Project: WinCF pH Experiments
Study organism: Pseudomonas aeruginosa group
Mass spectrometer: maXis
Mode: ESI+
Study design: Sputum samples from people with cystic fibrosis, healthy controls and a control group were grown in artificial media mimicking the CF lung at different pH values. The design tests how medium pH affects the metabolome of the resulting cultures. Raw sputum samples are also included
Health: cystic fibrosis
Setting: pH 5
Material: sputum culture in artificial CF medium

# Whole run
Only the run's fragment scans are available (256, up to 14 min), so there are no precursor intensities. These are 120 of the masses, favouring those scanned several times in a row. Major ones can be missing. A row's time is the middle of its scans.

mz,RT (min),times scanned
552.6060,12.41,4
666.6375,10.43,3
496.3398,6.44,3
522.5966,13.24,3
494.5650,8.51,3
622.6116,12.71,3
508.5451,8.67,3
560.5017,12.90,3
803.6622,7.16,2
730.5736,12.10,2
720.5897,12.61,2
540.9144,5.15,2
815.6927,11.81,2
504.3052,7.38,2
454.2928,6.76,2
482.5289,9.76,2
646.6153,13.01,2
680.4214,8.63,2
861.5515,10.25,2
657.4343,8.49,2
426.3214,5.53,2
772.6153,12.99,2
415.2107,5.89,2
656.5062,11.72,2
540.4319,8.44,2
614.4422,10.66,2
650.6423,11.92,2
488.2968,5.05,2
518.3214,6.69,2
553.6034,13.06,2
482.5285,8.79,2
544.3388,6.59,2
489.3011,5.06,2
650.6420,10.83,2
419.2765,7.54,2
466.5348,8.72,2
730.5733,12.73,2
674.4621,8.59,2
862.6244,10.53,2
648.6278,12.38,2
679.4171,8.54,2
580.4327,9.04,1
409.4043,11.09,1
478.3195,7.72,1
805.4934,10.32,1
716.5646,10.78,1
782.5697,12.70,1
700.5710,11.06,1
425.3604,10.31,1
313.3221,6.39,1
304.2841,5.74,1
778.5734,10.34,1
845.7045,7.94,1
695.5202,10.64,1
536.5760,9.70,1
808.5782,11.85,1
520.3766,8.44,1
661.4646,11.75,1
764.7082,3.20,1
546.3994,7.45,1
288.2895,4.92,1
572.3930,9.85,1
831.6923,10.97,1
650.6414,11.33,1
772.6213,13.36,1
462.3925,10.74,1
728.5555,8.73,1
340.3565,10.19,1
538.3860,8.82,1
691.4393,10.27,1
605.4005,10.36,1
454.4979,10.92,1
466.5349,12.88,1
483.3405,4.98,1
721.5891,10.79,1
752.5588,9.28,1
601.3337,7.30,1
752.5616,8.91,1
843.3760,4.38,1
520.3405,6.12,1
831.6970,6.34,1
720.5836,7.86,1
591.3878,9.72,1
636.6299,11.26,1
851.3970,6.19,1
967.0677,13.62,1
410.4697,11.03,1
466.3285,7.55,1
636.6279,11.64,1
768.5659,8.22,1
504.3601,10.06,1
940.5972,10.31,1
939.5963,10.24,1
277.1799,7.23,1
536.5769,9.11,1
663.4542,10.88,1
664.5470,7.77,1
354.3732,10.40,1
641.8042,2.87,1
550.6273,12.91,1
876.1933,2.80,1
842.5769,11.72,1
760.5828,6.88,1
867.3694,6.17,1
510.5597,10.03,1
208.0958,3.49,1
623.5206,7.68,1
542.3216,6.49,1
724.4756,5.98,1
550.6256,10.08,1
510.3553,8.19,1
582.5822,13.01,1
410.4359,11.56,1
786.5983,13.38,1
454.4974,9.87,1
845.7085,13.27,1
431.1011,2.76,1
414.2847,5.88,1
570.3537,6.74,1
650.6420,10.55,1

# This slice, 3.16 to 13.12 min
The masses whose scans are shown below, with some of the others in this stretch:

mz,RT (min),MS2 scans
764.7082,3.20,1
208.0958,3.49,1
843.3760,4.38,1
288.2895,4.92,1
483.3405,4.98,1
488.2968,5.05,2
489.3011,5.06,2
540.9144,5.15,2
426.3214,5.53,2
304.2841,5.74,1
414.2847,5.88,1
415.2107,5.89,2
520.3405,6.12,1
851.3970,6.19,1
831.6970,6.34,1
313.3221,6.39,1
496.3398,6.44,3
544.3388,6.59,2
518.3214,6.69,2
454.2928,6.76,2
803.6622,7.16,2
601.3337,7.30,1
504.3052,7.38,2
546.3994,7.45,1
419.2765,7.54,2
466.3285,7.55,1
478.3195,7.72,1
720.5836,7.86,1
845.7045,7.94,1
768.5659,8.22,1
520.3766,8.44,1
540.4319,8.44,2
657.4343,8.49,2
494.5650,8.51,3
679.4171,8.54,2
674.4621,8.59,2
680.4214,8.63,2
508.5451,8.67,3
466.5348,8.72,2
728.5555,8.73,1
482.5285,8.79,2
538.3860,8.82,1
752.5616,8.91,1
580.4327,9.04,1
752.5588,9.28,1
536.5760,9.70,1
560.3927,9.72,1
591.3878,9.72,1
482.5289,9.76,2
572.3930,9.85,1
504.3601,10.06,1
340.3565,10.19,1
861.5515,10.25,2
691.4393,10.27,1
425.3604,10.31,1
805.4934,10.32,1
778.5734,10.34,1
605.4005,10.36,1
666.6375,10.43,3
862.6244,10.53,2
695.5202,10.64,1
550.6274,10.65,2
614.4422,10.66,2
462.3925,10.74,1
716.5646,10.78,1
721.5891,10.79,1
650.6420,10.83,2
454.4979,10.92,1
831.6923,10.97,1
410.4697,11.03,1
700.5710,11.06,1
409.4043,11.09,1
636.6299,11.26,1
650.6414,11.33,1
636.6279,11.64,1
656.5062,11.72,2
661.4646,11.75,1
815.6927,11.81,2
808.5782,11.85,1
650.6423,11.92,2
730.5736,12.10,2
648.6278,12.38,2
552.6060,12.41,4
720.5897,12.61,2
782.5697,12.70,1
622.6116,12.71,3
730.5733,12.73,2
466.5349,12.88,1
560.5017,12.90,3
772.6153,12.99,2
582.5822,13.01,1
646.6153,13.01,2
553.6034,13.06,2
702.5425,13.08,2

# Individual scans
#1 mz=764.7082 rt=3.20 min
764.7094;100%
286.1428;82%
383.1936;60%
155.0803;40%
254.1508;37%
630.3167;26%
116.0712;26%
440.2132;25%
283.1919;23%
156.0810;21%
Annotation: Small ions: 156.0810 C11H10N+, 116.0712 C5H10NO2+. No confident formula. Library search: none.

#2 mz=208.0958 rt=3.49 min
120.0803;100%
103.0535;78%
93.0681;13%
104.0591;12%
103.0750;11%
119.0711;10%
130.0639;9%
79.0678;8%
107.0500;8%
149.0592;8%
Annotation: Likely formula C11H13NO3 ([M+H]+, ion C11H14NO3+). Class: Carboxylic acids and derivatives.
Peak assignments:
103.0535 C8H7+
103.0750 C5H11O2+
107.0500 C7H7O+
119.0711 C5H11O3+ loss of C6H3N
120.0803 C8H10N+ loss of C3H4O3
130.0639 C9H8N+ loss of C2H6O3
149.0592 C9H9O2+ loss of C2H5NO
Possible structures for C11H13NO3 [M+H]+ (probability):
N-acetylphenylalanine, CC(=O)NC(Cc1ccccc1)C(=O)O (0.43)
none of these (0.57)

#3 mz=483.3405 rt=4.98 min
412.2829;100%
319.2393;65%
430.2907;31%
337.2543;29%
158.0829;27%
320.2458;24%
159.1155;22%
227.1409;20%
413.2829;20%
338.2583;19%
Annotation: [M+NH4]+ of C26H43NO6; a weak lead is glycocholic acid, CC(CCC(=O)NCC(=O)O)C1CCC2C3C(O)CC4CC(O)CCC4(C)C3CC(O)C12C or something close to it.

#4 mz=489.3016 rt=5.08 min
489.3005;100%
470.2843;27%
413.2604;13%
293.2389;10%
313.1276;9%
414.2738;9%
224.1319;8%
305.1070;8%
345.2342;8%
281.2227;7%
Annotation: Best ion formula, uncertain: C26H43NNaO6+. What was isolated is the M+1 isotope of that ion.

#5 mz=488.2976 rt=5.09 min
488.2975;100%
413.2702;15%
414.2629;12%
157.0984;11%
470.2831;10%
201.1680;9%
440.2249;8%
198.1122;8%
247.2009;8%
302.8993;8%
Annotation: Elutes with scan 3, and together they fit one molecule, C26H43NO6, as [M+NH4]+ there and [M+Na]+ here. So this ion is probably C26H43NNaO6+.

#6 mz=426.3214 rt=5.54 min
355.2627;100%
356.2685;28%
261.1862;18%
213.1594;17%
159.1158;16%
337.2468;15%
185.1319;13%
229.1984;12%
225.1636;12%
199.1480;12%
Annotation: [M+NH4]+ of C24H40O5; probably cholic acid, CC(CCC(=O)O)C1CCC2C3C(O)CC4CC(O)CCC4(C)C3CC(O)C12C or a near isomer. Class: Steroids and steroid derivatives.
Peak assignments:
159.1158 C12H15+
185.1319 C14H17+
199.1480 C15H19+
225.1636 C17H21+
355.2627 C24H35O2+
Possible structures for C24H40O5 [M+NH4]+ (probability):
cholic acid, CC(CCC(=O)O)C1CCC2C3C(O)CC4CC(O)CCC4(C)C3CC(O)C12C (0.25)
Muricholic acid, CC(CCC(=O)O)C1CCC2C3C(O)C(O)C4CC(O)CCC4(C)C3CCC12C (0.15)
CC(CCC(=O)O)C1CCC2C3C(O)CC4CCC(O)CC4(C)C3CC(O)C12C (0.05)
1,3,12-Trihydroxycholan-24-oic acid, CC(CCC(=O)O)C1CCC2C3CCC4CC(O)CC(O)C4(C)C3CC(O)C12C (0.04)
avicholic acid, CC(CCC(=O)O)C1C(O)CC2C3C(O)CC4CC(O)CCC4(C)C3CCC21C (0.04)
none of these (0.47)

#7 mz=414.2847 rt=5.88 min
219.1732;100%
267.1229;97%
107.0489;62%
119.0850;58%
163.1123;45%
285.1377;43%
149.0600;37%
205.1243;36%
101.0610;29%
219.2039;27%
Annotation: Best ion formula, uncertain: C22H40NO6+. Much of the strong signal is not assigned to this ion.

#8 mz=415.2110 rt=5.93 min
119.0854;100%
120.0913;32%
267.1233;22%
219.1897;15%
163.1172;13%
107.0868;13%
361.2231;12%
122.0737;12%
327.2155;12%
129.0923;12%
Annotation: Best ion formula, uncertain: C24H31O6+.

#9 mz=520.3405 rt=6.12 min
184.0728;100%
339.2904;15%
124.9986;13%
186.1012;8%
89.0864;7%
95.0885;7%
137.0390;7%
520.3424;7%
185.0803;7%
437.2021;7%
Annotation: Tentatively the lipid LPC 18:2 (C26H50NO7P, [M+H]+).
Peak assignments:
124.9986 C2H6O4P+
185.0803 C9H13O4+
339.2904 C21H39O3+
520.3424 C26H51NO7P+ precursor

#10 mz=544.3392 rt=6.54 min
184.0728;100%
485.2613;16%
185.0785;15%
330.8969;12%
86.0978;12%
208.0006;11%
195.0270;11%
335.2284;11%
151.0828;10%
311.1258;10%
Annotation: Tentatively the lipid LPC 20:4 (C28H50NO7P, [M+H]+). A better scan would help confirm this.
Peak assignments:
208.0006 C5H7NO6P+
311.1258 C12H24O7P+

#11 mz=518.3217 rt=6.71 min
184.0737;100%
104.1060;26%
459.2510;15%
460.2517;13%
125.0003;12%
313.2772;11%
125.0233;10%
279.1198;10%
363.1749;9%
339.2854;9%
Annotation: Tentatively the lipid LPC 18:3 (C26H48NO7P, [M+H]+).
Peak assignments:
104.1060 C5H14NO+
125.0003 C2H6O4P+
125.0233 C6H5O3+
313.2772 C22H35N+•
459.2510 C23H40O7P+ loss of C3H9N

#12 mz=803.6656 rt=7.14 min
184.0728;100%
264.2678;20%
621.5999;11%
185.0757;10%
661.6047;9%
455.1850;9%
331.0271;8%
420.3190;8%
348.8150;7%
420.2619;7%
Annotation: Best ion formula, uncertain: C45H92N2O7P+. Class: Glycerophospholipids.
Peak assignments:
264.2678 C18H34N+
621.5999 C44H77O+

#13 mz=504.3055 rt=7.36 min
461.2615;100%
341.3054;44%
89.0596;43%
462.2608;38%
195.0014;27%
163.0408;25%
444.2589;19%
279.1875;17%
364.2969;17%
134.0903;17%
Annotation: Tentatively the lipid LPE 18:0 (C23H48NO7P, [M+Na]+).
Peak assignments:
89.0596 C4H9O2+
195.0014 C3H9NaO6P+
341.3054 C21H41O3+
364.2969 C19H43NO3P+
461.2615 C21H43NaO7P+ loss of C2H5N
462.2608 C20H42NNaO7P+ loss of C3H6

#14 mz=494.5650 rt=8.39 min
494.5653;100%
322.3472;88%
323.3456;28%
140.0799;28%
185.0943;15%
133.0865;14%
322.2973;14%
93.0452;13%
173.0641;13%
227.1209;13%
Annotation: Best ion formula, uncertain: C34H72N+. A better scan would help confirm this. Much of the strong signal is not assigned to this ion.

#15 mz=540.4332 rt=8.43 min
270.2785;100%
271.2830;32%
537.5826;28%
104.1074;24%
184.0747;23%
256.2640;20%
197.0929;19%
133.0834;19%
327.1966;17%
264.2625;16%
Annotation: Small ions: 104.1074 C5H14NO+. No confident formula. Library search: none.

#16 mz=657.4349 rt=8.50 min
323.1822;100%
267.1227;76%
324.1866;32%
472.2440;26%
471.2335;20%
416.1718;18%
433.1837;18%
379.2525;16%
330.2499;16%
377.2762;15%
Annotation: Best ion formula, uncertain: C39H61O8+. A better scan would help confirm this.

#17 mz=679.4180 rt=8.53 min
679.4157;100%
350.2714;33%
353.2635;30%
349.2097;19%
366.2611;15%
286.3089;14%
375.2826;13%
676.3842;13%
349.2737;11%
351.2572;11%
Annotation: Best ion formula, uncertain: C39H60NaO8+. This ion alone may not settle the call.

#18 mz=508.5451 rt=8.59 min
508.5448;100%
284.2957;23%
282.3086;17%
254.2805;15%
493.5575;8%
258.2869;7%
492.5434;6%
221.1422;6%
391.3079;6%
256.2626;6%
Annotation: Best ion formula, uncertain: C34H70NO+.

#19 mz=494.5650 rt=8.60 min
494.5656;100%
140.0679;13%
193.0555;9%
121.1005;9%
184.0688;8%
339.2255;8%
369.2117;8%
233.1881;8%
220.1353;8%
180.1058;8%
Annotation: Best ion formula, uncertain: C34H72N+. A better scan would help confirm this.

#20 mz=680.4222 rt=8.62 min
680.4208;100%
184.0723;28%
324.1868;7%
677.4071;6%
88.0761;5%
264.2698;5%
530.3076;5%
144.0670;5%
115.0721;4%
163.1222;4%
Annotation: Small ions: 163.1222 C10H15N2+, 88.0761 C4H10NO+. No confident formula. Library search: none.

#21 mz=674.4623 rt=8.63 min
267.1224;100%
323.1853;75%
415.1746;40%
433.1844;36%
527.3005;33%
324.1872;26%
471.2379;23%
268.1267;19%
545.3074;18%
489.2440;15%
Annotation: Likely formula C39H60O8 ([M+NH4]+, ion C39H64NO8+).
Peak assignments:
267.1224 C14H19O5+
323.1853 C18H27O5+
433.1844 C23H29O8+
545.3074 C31H45O8+
Possible structures for C39H60O8 [M+NH4]+ (probability):
CC(C)(C)c1cc(CCC(=O)OCC(CO)(CO)COC(=O)CCc2cc(C(C)(C)C)c(O)c(C(C)(C)C)c2)cc(C(C)(C)C)c1O (0.55)
none of these (0.45)

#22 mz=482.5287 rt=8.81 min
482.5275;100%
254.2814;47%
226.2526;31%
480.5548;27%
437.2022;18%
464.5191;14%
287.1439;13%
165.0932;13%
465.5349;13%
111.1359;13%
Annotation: Ion formula C32H68NO+; adduct and structure open. A better scan would help confirm this. Much of the strong signal is not assigned to this ion.

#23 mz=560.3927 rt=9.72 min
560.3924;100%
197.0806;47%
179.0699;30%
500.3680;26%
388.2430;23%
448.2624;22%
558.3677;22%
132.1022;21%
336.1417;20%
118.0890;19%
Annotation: Small ions: 132.1022 C6H14NO2+. No confident formula. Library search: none.

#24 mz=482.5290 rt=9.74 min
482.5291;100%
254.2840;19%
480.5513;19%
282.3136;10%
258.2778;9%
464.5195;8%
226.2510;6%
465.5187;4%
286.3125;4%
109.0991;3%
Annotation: Ion formula C32H68NO+; adduct and structure open. A better scan would help confirm this.

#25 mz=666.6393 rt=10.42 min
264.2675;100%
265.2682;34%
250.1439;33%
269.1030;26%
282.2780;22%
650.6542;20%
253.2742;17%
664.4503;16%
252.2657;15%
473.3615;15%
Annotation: Best ion formula, uncertain: C42H84NO4+. Much of the strong signal is not assigned to this ion.

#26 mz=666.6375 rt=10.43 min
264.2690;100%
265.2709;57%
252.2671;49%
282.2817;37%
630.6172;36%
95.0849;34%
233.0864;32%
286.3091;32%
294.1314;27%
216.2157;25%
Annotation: Tentatively the lipid Cer 42:1;O3 (C42H83NO4, [M+H]+).

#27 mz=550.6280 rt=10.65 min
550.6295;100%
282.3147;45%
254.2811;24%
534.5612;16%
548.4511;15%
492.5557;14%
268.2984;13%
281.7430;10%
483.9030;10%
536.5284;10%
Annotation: Best ion formula, uncertain: C38H80N+.

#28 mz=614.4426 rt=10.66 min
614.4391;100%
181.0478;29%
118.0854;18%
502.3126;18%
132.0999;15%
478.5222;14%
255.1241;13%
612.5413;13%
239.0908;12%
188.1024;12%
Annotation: Best ion formula, uncertain: C37H60NO6+.

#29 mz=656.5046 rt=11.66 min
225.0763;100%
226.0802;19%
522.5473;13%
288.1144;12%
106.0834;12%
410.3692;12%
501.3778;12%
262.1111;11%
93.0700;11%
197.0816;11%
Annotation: Likely formula C37H66O8 ([M+NH4]+, ion C37H70NO8+). A better scan would help confirm this.
Peak assignments:
93.0700 C7H9+
197.0816 C10H13O4+
225.0763 C11H13O5+
501.3778 C28H53O7+

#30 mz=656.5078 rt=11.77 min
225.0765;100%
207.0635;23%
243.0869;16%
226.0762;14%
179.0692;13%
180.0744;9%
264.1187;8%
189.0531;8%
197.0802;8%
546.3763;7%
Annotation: Likely formula C37H66O8 ([M+NH4]+, ion C37H70NO8+). Class: Carboxylic acids and derivatives.
Peak assignments:
179.0692 C10H11O3+
189.0531 C11H9O3+
197.0802 C10H13O4+
225.0765 C11H13O5+
243.0869 C11H15O6+

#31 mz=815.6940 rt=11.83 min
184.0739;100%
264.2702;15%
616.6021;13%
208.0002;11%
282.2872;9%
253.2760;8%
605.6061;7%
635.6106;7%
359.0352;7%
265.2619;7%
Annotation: Probably SM 42:1;O2, C47H95N2O6P, as [M+H]+. A better scan would help confirm this.
Peak assignments:
208.0002 C5H7NO6P+
265.2619 C17H33N2+
616.6021 C41H78NO2+

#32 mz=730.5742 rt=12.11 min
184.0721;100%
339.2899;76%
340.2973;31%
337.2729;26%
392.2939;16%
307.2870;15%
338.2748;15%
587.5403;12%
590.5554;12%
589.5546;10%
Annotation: Best ion formula, uncertain: C41H81NO7P+. Class: Glycerophospholipids.
Peak assignments:
337.2729 C21H37O3+
339.2899 C21H39O3+
587.5403 C39H71O3+
589.5546 C39H73O3+

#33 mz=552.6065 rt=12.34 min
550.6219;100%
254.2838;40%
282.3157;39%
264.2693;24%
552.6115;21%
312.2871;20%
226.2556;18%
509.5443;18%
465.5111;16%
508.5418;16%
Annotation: Best ion formula, uncertain: C37H78NO+. A better scan would help confirm this. Much of the strong signal is not assigned to this ion.

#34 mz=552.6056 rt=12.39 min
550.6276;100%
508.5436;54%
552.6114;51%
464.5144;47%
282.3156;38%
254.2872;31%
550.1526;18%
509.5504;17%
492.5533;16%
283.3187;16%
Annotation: Best ion formula, uncertain: C37H78NO+. A better scan would help confirm this. Much of the strong signal is not assigned to this ion.

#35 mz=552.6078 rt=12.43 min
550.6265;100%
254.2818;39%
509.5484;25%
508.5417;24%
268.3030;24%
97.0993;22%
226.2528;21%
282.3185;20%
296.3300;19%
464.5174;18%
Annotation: Best ion formula, uncertain: C37H78NO+. Much of the strong signal is not assigned to this ion.

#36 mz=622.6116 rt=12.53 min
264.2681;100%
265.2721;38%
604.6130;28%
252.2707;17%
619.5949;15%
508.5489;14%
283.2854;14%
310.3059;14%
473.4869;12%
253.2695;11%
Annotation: Probably Cer 40:1;O2, C40H79NO3, as [M+H]+.

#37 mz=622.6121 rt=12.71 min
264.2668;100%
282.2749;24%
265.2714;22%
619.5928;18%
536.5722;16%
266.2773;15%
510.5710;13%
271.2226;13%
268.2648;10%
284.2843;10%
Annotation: Likely formula C40H79NO3 ([M+H]+, ion C40H80NO3+).

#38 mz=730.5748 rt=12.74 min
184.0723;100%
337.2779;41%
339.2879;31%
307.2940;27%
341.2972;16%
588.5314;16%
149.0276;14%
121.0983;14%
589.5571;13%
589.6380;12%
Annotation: Best ion formula, uncertain: C41H81NO7P+. Class: Glycerophospholipids.
Peak assignments:
337.2779 C24H35N+•
339.2879 C21H39O3+
589.5571 C39H73O3+

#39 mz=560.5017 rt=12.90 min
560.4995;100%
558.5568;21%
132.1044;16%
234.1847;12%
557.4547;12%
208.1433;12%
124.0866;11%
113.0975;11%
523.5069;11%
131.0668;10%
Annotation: Ion formula C34H67NNaO3+; adduct and structure open. This ion alone may not settle the call.

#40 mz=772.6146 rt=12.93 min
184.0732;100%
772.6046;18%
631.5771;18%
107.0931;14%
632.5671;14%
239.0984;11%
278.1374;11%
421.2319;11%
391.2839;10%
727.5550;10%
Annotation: Mass differences fit C2H7N to 727.5550. No confident formula. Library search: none.

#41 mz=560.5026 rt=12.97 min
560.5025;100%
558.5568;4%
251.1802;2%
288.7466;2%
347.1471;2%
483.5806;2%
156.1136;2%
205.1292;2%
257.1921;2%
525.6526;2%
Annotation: Ion formula C34H67NNaO3+; adduct and structure open. This ion alone may not settle the call.

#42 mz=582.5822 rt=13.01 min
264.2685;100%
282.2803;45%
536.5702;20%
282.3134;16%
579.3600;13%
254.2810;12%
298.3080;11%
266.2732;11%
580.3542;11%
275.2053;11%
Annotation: Best ion formula, uncertain: C37H76NO3+. Class: Sphingolipids.
Peak assignments:
264.2685 C18H34N+
282.2803 C18H36NO+
282.3134 C19H40N+

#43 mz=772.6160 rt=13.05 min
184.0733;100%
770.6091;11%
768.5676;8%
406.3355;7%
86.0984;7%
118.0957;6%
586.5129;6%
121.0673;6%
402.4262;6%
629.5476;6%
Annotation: Tentatively the lipid PC O-36:2 (C44H86NO7P, [M+H]+). A better scan would help confirm this.
Peak assignments:
629.5476 C41H73O4+

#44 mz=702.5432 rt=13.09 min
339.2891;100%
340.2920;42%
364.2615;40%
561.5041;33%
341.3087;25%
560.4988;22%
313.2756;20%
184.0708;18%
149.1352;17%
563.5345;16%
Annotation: Best ion formula, uncertain: C39H77NO7P+.

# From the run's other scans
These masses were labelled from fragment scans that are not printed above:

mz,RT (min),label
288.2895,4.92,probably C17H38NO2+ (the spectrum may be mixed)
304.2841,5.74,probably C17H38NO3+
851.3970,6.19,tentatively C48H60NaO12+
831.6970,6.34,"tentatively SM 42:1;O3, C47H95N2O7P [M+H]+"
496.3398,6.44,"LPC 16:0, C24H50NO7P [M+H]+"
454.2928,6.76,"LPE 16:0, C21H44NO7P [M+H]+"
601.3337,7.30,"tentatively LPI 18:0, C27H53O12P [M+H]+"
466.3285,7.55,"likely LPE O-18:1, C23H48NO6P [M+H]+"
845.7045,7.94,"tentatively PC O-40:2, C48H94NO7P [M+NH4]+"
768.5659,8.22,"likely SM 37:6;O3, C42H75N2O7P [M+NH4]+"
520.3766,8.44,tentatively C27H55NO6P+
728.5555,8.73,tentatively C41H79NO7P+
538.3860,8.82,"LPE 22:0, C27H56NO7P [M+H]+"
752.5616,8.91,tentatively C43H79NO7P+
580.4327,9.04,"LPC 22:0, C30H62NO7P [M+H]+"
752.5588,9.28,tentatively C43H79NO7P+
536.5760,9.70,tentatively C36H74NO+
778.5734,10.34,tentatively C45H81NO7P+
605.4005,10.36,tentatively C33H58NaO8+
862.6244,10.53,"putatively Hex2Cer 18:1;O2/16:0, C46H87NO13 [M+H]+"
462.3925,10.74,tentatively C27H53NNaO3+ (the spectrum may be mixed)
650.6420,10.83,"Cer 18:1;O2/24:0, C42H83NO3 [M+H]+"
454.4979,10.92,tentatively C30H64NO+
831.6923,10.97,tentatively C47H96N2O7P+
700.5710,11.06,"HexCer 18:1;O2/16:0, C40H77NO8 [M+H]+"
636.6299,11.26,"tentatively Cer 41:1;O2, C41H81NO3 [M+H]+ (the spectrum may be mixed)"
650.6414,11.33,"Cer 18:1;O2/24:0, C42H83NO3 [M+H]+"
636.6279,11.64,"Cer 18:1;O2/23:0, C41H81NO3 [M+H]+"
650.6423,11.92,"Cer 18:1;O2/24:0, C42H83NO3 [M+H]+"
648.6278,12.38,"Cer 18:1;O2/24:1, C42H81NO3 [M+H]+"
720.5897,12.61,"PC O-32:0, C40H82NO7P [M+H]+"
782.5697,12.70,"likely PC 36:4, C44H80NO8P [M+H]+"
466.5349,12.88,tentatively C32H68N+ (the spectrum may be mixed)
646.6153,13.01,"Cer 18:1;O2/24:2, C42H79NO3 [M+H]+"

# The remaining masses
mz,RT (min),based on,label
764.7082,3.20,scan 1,no label
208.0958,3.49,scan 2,probably C11H13NO3 [M+H]+
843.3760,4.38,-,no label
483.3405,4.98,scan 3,"tentatively glycocholic acid or an isomer, C26H43NO6 [M+NH4]+"
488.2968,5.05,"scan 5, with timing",probably [M+Na]+ of the molecule that gives 483.3405 (tentatively glycocholic acid or an isomer)
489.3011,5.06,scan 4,perhaps an isotope peak of C26H43NNaO6+
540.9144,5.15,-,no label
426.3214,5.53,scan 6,"likely cholic acid or an isomer, C24H40O5 [M+NH4]+"
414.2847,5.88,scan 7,tentatively C22H40NO6+ (the spectrum may be mixed)
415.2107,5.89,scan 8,tentatively C24H31O6+
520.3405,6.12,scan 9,"tentatively LPC 18:2, C26H50NO7P [M+H]+"
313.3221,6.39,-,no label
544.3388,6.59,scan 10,"tentatively LPC 20:4, C28H50NO7P [M+H]+"
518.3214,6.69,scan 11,"tentatively LPC 18:3, C26H48NO7P [M+H]+"
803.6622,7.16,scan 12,tentatively C45H92N2O7P+
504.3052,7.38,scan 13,"tentatively LPE 18:0, C23H48NO7P [M+Na]+"
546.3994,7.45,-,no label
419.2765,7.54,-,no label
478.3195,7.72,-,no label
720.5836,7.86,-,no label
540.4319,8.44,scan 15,no label
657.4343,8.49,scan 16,tentatively C39H61O8+
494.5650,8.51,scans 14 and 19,tentatively C34H72N+ (the spectrum may be mixed)
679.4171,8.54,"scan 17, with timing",probably [M+Na]+ of the molecule that gives 674.4621 (C39H60O8)
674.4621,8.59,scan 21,probably C39H60O8 [M+NH4]+
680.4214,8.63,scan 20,no label
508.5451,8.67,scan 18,tentatively C34H70NO+
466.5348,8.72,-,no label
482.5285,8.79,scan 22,probably C32H68NO+ (the spectrum may be mixed)
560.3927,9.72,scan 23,no label
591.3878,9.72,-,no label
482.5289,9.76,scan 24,probably C32H68NO+
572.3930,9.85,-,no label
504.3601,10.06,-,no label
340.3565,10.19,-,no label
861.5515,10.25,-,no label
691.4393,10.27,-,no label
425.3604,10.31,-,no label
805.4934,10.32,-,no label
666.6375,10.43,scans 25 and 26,"tentatively Cer 42:1;O3, C42H83NO4 [M+H]+"
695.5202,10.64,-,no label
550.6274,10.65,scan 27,tentatively C38H80N+
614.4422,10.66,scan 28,tentatively C37H60NO6+
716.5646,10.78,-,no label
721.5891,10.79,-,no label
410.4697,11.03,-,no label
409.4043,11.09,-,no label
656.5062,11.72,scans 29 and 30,probably C37H66O8 [M+NH4]+
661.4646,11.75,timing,probably [M+Na]+ of the molecule that gives 656.5062 (C37H66O8)
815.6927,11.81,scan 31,"likely SM 42:1;O2, C47H95N2O6P [M+H]+"
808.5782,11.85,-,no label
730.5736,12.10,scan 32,tentatively C41H81NO7P+
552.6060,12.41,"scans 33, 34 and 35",tentatively C37H78NO+ (the spectrum may be mixed)
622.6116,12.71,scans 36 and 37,"likely Cer 40:1;O2, C40H79NO3 [M+H]+"
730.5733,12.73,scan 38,tentatively C41H81NO7P+
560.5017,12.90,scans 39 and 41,probably C34H67NNaO3+
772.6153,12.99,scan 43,"tentatively PC O-36:2, C44H86NO7P [M+H]+"
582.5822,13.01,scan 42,tentatively C37H76NO3+
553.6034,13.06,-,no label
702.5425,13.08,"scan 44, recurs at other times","tentatively C39H77NO7P+ (perhaps background, or a peak's tail)"

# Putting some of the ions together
- At 4.98 min, 2 masses probably come from one molecule, tentatively glycocholic acid or an isomer (C26H43NO6): 483.3405 [M+NH4]+ and 488.2968 [M+Na]+.
- At 8.59 min, 2 masses probably come from one molecule, C39H60O8: 674.4621 [M+NH4]+ and 679.4171 [M+Na]+.
- At 11.72 min, 2 masses probably come from one molecule, C37H66O8: 656.5062 [M+NH4]+ and 661.4646 [M+Na]+.